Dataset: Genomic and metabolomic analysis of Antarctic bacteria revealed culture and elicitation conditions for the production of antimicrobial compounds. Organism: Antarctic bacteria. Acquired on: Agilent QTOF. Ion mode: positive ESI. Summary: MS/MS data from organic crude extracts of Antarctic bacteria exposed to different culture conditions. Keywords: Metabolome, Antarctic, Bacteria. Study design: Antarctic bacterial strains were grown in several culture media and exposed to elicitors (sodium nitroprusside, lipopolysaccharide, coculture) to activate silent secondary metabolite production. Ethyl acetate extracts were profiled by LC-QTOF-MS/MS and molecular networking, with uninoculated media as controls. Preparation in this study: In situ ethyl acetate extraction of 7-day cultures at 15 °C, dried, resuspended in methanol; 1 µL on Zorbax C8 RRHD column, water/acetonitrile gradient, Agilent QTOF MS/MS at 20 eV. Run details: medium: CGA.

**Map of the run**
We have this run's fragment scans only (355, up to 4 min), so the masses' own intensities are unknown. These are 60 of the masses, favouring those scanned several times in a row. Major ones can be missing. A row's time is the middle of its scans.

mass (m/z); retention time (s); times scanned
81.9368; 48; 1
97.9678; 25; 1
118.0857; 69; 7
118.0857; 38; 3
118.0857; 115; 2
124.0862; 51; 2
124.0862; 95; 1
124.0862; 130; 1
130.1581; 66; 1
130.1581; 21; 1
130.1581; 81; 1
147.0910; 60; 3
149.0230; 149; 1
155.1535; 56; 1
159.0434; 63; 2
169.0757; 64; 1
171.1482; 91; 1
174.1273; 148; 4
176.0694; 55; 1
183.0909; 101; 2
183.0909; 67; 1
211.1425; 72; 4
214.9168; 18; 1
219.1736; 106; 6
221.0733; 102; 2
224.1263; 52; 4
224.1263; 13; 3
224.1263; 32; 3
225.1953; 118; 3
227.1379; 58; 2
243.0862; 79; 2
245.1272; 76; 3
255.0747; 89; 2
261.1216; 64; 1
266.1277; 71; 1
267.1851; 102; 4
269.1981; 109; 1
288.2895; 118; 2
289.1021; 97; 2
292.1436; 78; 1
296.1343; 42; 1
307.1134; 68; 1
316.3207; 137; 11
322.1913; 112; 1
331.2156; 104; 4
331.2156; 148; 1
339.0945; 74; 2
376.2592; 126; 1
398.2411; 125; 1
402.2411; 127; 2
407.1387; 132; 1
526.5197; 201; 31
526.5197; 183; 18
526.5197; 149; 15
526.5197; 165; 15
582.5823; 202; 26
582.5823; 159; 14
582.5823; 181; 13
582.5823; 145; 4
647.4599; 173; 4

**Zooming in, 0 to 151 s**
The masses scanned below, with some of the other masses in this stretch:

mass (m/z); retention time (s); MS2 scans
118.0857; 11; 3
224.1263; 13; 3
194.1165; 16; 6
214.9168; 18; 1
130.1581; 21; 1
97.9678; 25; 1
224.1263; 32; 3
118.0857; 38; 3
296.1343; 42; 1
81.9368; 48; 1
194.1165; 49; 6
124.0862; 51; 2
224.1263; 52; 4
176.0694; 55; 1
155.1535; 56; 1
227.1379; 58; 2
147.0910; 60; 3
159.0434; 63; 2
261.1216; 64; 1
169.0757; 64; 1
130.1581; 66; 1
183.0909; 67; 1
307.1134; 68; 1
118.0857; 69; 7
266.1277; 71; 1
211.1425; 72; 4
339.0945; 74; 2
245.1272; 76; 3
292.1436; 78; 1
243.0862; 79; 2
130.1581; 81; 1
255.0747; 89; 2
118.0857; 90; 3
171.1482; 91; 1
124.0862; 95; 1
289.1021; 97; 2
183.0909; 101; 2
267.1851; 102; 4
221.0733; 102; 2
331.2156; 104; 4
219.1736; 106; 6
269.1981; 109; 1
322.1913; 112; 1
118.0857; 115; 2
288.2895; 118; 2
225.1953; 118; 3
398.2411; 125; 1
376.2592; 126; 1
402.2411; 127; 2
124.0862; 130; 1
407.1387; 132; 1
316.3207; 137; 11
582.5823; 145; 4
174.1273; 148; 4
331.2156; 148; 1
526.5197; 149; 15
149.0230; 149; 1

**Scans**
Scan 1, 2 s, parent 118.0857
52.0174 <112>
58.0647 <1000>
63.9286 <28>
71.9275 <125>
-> The ion is C5H12NO2+.
Annotated peaks: 52.0174 C3H2N+; 58.0647 C3H8N+ (loss of C2H4O2)

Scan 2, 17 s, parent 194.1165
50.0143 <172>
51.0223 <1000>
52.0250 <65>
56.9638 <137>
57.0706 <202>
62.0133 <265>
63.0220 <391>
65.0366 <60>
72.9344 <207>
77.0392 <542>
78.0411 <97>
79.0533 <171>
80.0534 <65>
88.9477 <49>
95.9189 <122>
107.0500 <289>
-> The ion is C11H16NO2+.
Annotated peaks: 51.0223 C4H3+; 57.0706 C4H9+; 63.0220 C5H3+; 77.0392 C6H5+; 79.0533 C6H7+; 107.0500 C7H7O+ (loss of C4H9NO)

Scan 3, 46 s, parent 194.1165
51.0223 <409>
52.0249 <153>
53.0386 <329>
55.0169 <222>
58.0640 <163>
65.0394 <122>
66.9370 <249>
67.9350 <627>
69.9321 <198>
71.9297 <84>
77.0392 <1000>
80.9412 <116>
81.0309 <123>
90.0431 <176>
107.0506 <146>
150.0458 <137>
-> C11H16NO2+; most likely C11H15NO2 as [M+H]+. No structure assigned.
Annotated peaks: 51.0223 C4H3+; 53.0386 C4H5+; 55.0169 C3H3O+; 58.0640 C3H8N+; 65.0394 C5H5+; 77.0392 C6H5+

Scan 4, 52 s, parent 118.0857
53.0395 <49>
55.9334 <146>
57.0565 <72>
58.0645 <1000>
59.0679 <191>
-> The ion is C5H12NO2+.
Annotated peaks: 53.0395 C4H5+; 58.0645 C3H8N+ (loss of C2H4O2)

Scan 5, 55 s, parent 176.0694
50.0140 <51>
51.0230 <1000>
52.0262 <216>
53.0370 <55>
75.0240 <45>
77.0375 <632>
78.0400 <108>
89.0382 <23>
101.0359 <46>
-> The ion is C10H10NO2+.
Annotated peaks: 51.0230 C4H3+; 53.0370 C4H5+; 77.0375 C6H5+ (loss of C4H5NO2)

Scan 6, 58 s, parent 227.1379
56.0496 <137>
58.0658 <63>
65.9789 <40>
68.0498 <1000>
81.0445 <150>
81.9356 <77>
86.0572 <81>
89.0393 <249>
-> C11H19N2O3+; most likely C11H18N2O3 as [M+H]+. No structure assigned.
Annotated peaks: 56.0496 C3H6N+; 58.0658 C3H8N+; 68.0498 C4H6N+; 81.0445 C4H5N2+; 89.0393 C7H5+
Ranked candidates for C11H18N2O3 [M+H]+: CC(C)CC1NC(=O)C2C(O)CCN2C1=O 0.10; cyclo(L-Leu-L-4-Hyp), CC(C)CC1NC(=O)C2CC(O)CN2C1=O 0.09; CCC(C)C1NC(=O)C2C(O)CCN2C1=O 0.06; CCC(C)C1NC(=O)C2CC(O)CN2C1=O 0.04; other 0.71

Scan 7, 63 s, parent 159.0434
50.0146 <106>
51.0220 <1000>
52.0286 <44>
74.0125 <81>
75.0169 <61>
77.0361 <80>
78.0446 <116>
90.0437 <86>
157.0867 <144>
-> The ion is C10H7O2+. Another ion of the same compound would help confirm this.
Annotated peaks: 51.0220 C4H3+

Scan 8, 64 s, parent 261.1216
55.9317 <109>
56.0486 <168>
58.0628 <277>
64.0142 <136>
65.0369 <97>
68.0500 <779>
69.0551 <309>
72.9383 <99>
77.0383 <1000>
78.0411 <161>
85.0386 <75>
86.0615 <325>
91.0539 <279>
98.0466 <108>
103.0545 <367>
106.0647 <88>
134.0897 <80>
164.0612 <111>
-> C14H17N2O3+; most likely C14H16N2O3 as [M+H]+. No structure assigned. Class: Carboxylic acids and derivatives.
Annotated peaks: 56.0486 C3H6N+; 65.0369 C5H5+; 68.0500 C4H6N+; 77.0383 C6H5+; 85.0386 C3H5N2O+; 91.0539 C7H7+; 103.0545 C8H7+; 106.0647 C7H8N+
Ranked candidates for C14H16N2O3 [M+H]+: cyclo(Phe-4-Hyp), O=C1C(Cc2ccccc2)N=C(O)C2CC(O)CN12 0.33; cyclo(-L-Phe-D-6-Hyp), O=C1C(Cc2ccccc2)N=C(O)C2(O)CCCN12 0.07; CC12CCC(=O)N1C(Cc1ccccc1)C(=O)N2O 0.06; O=C1NC(Cc2ccccc2)C(=O)N2CCC(O)C12 0.05; other 0.49

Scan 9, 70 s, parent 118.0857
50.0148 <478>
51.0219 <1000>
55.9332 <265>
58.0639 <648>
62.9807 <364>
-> The ion is C5H12NO2+.
Annotated peaks: 51.0219 C4H3+; 58.0639 C3H8N+ (loss of C2H4O2)

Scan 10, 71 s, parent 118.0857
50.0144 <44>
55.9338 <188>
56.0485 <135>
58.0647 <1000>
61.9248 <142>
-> The ion is C5H12NO2+.
Annotated peaks: 56.0485 C3H6N+ (loss of C2H6O2); 58.0647 C3H8N+ (loss of C2H4O2)

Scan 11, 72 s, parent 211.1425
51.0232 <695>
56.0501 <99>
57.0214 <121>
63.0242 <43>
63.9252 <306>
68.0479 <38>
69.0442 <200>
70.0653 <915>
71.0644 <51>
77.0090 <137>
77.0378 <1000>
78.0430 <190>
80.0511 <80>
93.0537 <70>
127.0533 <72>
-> C11H19N2O2+; most likely C11H18N2O2 as [M+H]+. No structure assigned. Class: Carboxylic acids and derivatives.
Annotated peaks: 51.0232 C4H3+; 56.0501 C3H6N+; 63.0242 C5H3+; 69.0442 C3H5N2+; 70.0653 C4H8N+; 77.0378 C6H5+
Ranked candidates for C11H18N2O2 [M+H]+: Cyclo(proline-leucine), CC(C)CC1NC(=O)C2CCCN2C1=O 0.48; other 0.52

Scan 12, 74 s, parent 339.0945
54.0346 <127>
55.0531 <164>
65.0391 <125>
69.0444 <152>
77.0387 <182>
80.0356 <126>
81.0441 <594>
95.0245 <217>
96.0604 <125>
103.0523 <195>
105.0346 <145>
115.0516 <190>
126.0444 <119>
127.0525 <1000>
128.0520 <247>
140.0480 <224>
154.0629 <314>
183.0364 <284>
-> By mass alone: 77.0387 C6H5+, 69.0444 C3H5N2+, 65.0391 C5H5+, 55.0531 C4H7+, 54.0346 C3H4N+.

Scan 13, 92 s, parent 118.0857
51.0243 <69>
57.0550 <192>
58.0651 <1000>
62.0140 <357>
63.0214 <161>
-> The ion is C5H12NO2+.
Annotated peaks: 51.0243 C4H3+; 58.0651 C3H8N+ (loss of C2H4O2)

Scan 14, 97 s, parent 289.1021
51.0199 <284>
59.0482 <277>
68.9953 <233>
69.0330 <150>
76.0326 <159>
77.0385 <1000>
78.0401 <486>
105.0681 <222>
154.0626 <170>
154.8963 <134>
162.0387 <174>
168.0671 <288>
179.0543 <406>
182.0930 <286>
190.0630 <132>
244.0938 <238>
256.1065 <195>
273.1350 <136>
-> By mass alone: 77.0385 C6H5+, 59.0482 C3H7O+.

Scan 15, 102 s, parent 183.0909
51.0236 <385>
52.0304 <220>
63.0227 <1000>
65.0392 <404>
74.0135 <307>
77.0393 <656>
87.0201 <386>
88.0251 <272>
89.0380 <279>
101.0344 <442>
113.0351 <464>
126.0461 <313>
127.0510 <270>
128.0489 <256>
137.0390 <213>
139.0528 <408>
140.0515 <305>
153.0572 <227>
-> C12H11N2+; most likely C12H10N2 as [M+H]+. No structure assigned.
Annotated peaks: 51.0236 C4H3+; 63.0227 C5H3+; 65.0392 C5H5+; 77.0393 C6H5+; 89.0380 C7H5+ (loss of C5H6N2); 128.0489 C9H6N+ (loss of C3H5N); 139.0528 C11H7+ (loss of CH4N2)
Ranked candidates for C12H10N2 [M+H]+: 5,10-dihydrophenazine, c1ccc2c(c1)Nc1ccccc1N2 0.20; 9H-carbazol-3-amine, Nc1ccc2[nH]c3ccccc3c2c1 0.05; other 0.75

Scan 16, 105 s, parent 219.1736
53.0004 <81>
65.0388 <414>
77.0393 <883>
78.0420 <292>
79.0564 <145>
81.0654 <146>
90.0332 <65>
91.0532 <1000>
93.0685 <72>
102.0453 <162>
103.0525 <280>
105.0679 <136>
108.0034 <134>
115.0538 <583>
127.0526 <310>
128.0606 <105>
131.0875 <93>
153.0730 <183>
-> The ion is C15H23O+.
Annotated peaks: 53.0004 C3HO+; 65.0388 C5H5+; 77.0393 C6H5+; 91.0532 C7H7+; 93.0685 C7H9+; 103.0525 C8H7+; 105.0679 C8H9+; 115.0538 C9H7+

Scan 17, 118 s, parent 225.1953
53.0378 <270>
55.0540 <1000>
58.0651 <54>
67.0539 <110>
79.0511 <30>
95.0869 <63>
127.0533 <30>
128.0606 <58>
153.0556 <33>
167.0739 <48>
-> C13H25N2O+; most likely C13H24N2O as [M+H]+. No structure assigned.
Annotated peaks: 53.0378 C4H5+; 55.0540 C4H7+; 58.0651 C3H8N+; 67.0539 C5H7+; 95.0869 C7H11+

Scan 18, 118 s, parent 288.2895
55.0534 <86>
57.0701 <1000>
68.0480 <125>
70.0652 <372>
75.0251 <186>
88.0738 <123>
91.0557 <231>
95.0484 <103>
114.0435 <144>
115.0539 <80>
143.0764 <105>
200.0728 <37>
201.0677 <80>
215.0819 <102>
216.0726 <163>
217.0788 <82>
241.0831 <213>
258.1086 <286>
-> The ion is C17H38NO2+. Class: Fatty Acyls.
Annotated peaks: 55.0534 C4H7+; 57.0701 C4H9+

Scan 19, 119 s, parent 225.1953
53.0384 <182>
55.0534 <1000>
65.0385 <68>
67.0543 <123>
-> C13H25N2O+; most likely C13H24N2O as [M+H]+. No structure assigned.
Annotated peaks: 53.0384 C4H5+; 55.0534 C4H7+; 65.0385 C5H5+; 67.0543 C5H7+
Ranked candidates for C13H24N2O [M+H]+: Dicyclohexylurea, O=C(NC1CCCCC1)NC1CCCCC1 0.16; other 0.84

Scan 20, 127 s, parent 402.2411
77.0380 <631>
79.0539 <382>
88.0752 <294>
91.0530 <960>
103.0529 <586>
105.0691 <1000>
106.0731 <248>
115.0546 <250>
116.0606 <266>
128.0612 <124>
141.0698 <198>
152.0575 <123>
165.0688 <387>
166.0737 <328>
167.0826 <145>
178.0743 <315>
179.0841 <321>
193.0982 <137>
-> By mass alone: 141.0698 C11H9+, 115.0546 C9H7+, 88.0752 C4H10NO+.

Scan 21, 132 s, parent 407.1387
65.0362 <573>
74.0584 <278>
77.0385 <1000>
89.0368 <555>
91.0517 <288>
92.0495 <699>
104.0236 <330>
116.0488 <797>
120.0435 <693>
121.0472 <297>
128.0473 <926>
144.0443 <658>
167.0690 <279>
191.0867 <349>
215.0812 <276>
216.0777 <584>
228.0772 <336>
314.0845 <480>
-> By mass alone: 92.0495 C6H6N+, 77.0385 C6H5+, 74.0584 C3H8NO+.

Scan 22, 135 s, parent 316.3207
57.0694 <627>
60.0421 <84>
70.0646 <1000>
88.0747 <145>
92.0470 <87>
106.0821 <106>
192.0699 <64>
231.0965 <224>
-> The ion is C19H42NO2+. Class: Fatty Acyls.
Annotated peaks: 57.0694 C4H9+

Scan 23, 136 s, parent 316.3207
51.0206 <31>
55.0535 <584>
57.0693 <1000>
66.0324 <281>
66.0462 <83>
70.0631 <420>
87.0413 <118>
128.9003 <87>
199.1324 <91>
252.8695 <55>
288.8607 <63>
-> The ion is C19H42NO2+.
Annotated peaks: 55.0535 C4H7+; 57.0693 C4H9+

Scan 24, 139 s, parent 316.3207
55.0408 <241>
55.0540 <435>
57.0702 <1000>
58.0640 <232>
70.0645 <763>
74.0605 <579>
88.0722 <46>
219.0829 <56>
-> The ion is C19H42NO2+.
Annotated peaks: 55.0540 C4H7+; 57.0702 C4H9+; 58.0640 C3H8N+; 70.0645 C4H8N+; 74.0605 C3H8NO+
Ranked candidates for C19H41NO2 [M+H]+: 2-[2-hydroxyethyl(pentadecyl)amino]ethanol, CCCCCCCCCCCCCCCN(CCO)CCO 0.26; other 0.74

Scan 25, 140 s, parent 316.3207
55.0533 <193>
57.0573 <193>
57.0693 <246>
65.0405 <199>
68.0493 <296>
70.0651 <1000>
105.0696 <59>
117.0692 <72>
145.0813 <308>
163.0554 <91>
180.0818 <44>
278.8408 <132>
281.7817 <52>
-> The ion is C19H42NO2+. Class: Fatty Acyls.
Annotated peaks: 55.0533 C4H7+; 57.0693 C4H9+

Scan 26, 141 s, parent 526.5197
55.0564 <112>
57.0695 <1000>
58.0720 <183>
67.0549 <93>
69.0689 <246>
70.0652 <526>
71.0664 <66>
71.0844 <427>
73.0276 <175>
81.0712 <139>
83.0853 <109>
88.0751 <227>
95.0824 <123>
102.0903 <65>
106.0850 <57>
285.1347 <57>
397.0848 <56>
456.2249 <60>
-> The ion is C33H68NO3+.
Annotated peaks: 57.0695 C4H9+; 67.0549 C5H7+; 69.0689 C5H9+; 71.0844 C5H11+; 73.0276 C3H5O2+; 81.0712 C6H9+; 83.0853 C6H11+

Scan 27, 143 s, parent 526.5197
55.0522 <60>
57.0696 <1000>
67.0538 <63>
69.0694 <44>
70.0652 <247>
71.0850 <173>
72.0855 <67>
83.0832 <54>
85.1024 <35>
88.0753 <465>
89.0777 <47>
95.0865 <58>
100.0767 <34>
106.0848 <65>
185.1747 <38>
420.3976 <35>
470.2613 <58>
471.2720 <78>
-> The ion is C33H68NO3+.
Annotated peaks: 57.0696 C4H9+; 67.0538 C5H7+; 69.0694 C5H9+; 71.0850 C5H11+; 95.0865 C7H11+

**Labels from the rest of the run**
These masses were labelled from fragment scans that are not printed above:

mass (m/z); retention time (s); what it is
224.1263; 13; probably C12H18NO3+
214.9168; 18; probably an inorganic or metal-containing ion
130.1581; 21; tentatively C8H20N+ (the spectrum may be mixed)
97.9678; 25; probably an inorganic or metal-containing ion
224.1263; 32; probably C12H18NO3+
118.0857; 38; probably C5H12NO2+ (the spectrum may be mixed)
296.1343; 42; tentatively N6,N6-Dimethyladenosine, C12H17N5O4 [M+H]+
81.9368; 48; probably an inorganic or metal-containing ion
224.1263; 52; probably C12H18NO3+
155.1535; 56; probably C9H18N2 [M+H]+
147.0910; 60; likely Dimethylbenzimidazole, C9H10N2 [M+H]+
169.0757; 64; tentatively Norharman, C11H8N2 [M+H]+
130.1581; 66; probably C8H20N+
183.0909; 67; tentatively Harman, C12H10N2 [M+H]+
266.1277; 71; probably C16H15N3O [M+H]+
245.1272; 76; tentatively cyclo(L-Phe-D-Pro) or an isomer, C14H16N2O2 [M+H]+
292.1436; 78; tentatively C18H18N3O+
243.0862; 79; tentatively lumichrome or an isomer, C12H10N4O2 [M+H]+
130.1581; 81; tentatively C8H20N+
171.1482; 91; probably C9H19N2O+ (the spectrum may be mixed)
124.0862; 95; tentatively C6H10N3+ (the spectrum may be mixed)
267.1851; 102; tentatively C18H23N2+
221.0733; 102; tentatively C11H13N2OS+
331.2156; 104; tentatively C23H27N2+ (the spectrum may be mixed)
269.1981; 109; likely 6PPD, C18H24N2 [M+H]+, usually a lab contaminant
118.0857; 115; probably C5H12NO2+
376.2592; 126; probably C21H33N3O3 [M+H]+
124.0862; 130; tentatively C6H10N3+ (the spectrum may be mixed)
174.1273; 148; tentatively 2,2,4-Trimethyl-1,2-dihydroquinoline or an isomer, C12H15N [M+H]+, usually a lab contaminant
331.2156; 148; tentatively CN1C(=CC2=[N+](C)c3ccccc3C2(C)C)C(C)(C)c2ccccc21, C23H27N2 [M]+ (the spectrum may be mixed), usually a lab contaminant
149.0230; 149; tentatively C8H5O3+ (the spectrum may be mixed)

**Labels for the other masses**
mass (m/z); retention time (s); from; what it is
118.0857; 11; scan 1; C5H12NO2+
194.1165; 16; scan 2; C11H16NO2+
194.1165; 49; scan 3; probably C11H15NO2 [M+H]+
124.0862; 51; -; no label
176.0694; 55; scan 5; C10H10NO2+
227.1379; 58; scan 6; probably C11H18N2O3 [M+H]+
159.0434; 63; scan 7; probably C10H7O2+
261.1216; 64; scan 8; probably C14H16N2O3 [M+H]+
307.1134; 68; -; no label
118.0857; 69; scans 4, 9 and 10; C5H12NO2+
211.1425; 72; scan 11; probably C11H18N2O2 [M+H]+
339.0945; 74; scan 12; no label
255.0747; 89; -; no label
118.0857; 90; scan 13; C5H12NO2+
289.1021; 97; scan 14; no label
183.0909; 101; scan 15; probably C12H10N2 [M+H]+
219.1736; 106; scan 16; C15H23O+
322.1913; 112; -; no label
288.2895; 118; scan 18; C17H38NO2+
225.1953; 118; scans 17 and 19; probably C13H24N2O [M+H]+
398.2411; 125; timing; probably [M+Na]+ of the molecule that gives 376.2592 (C21H33N3O3)
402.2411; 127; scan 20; no label
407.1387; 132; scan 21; no label
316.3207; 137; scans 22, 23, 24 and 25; C19H42NO2+
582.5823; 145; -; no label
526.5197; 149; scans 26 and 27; C33H68NO3+

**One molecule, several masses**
- At 126 s, 2 masses probably come from one molecule, C21H33N3O3: 376.2592 [M+H]+ and 398.2411 [M+Na]+.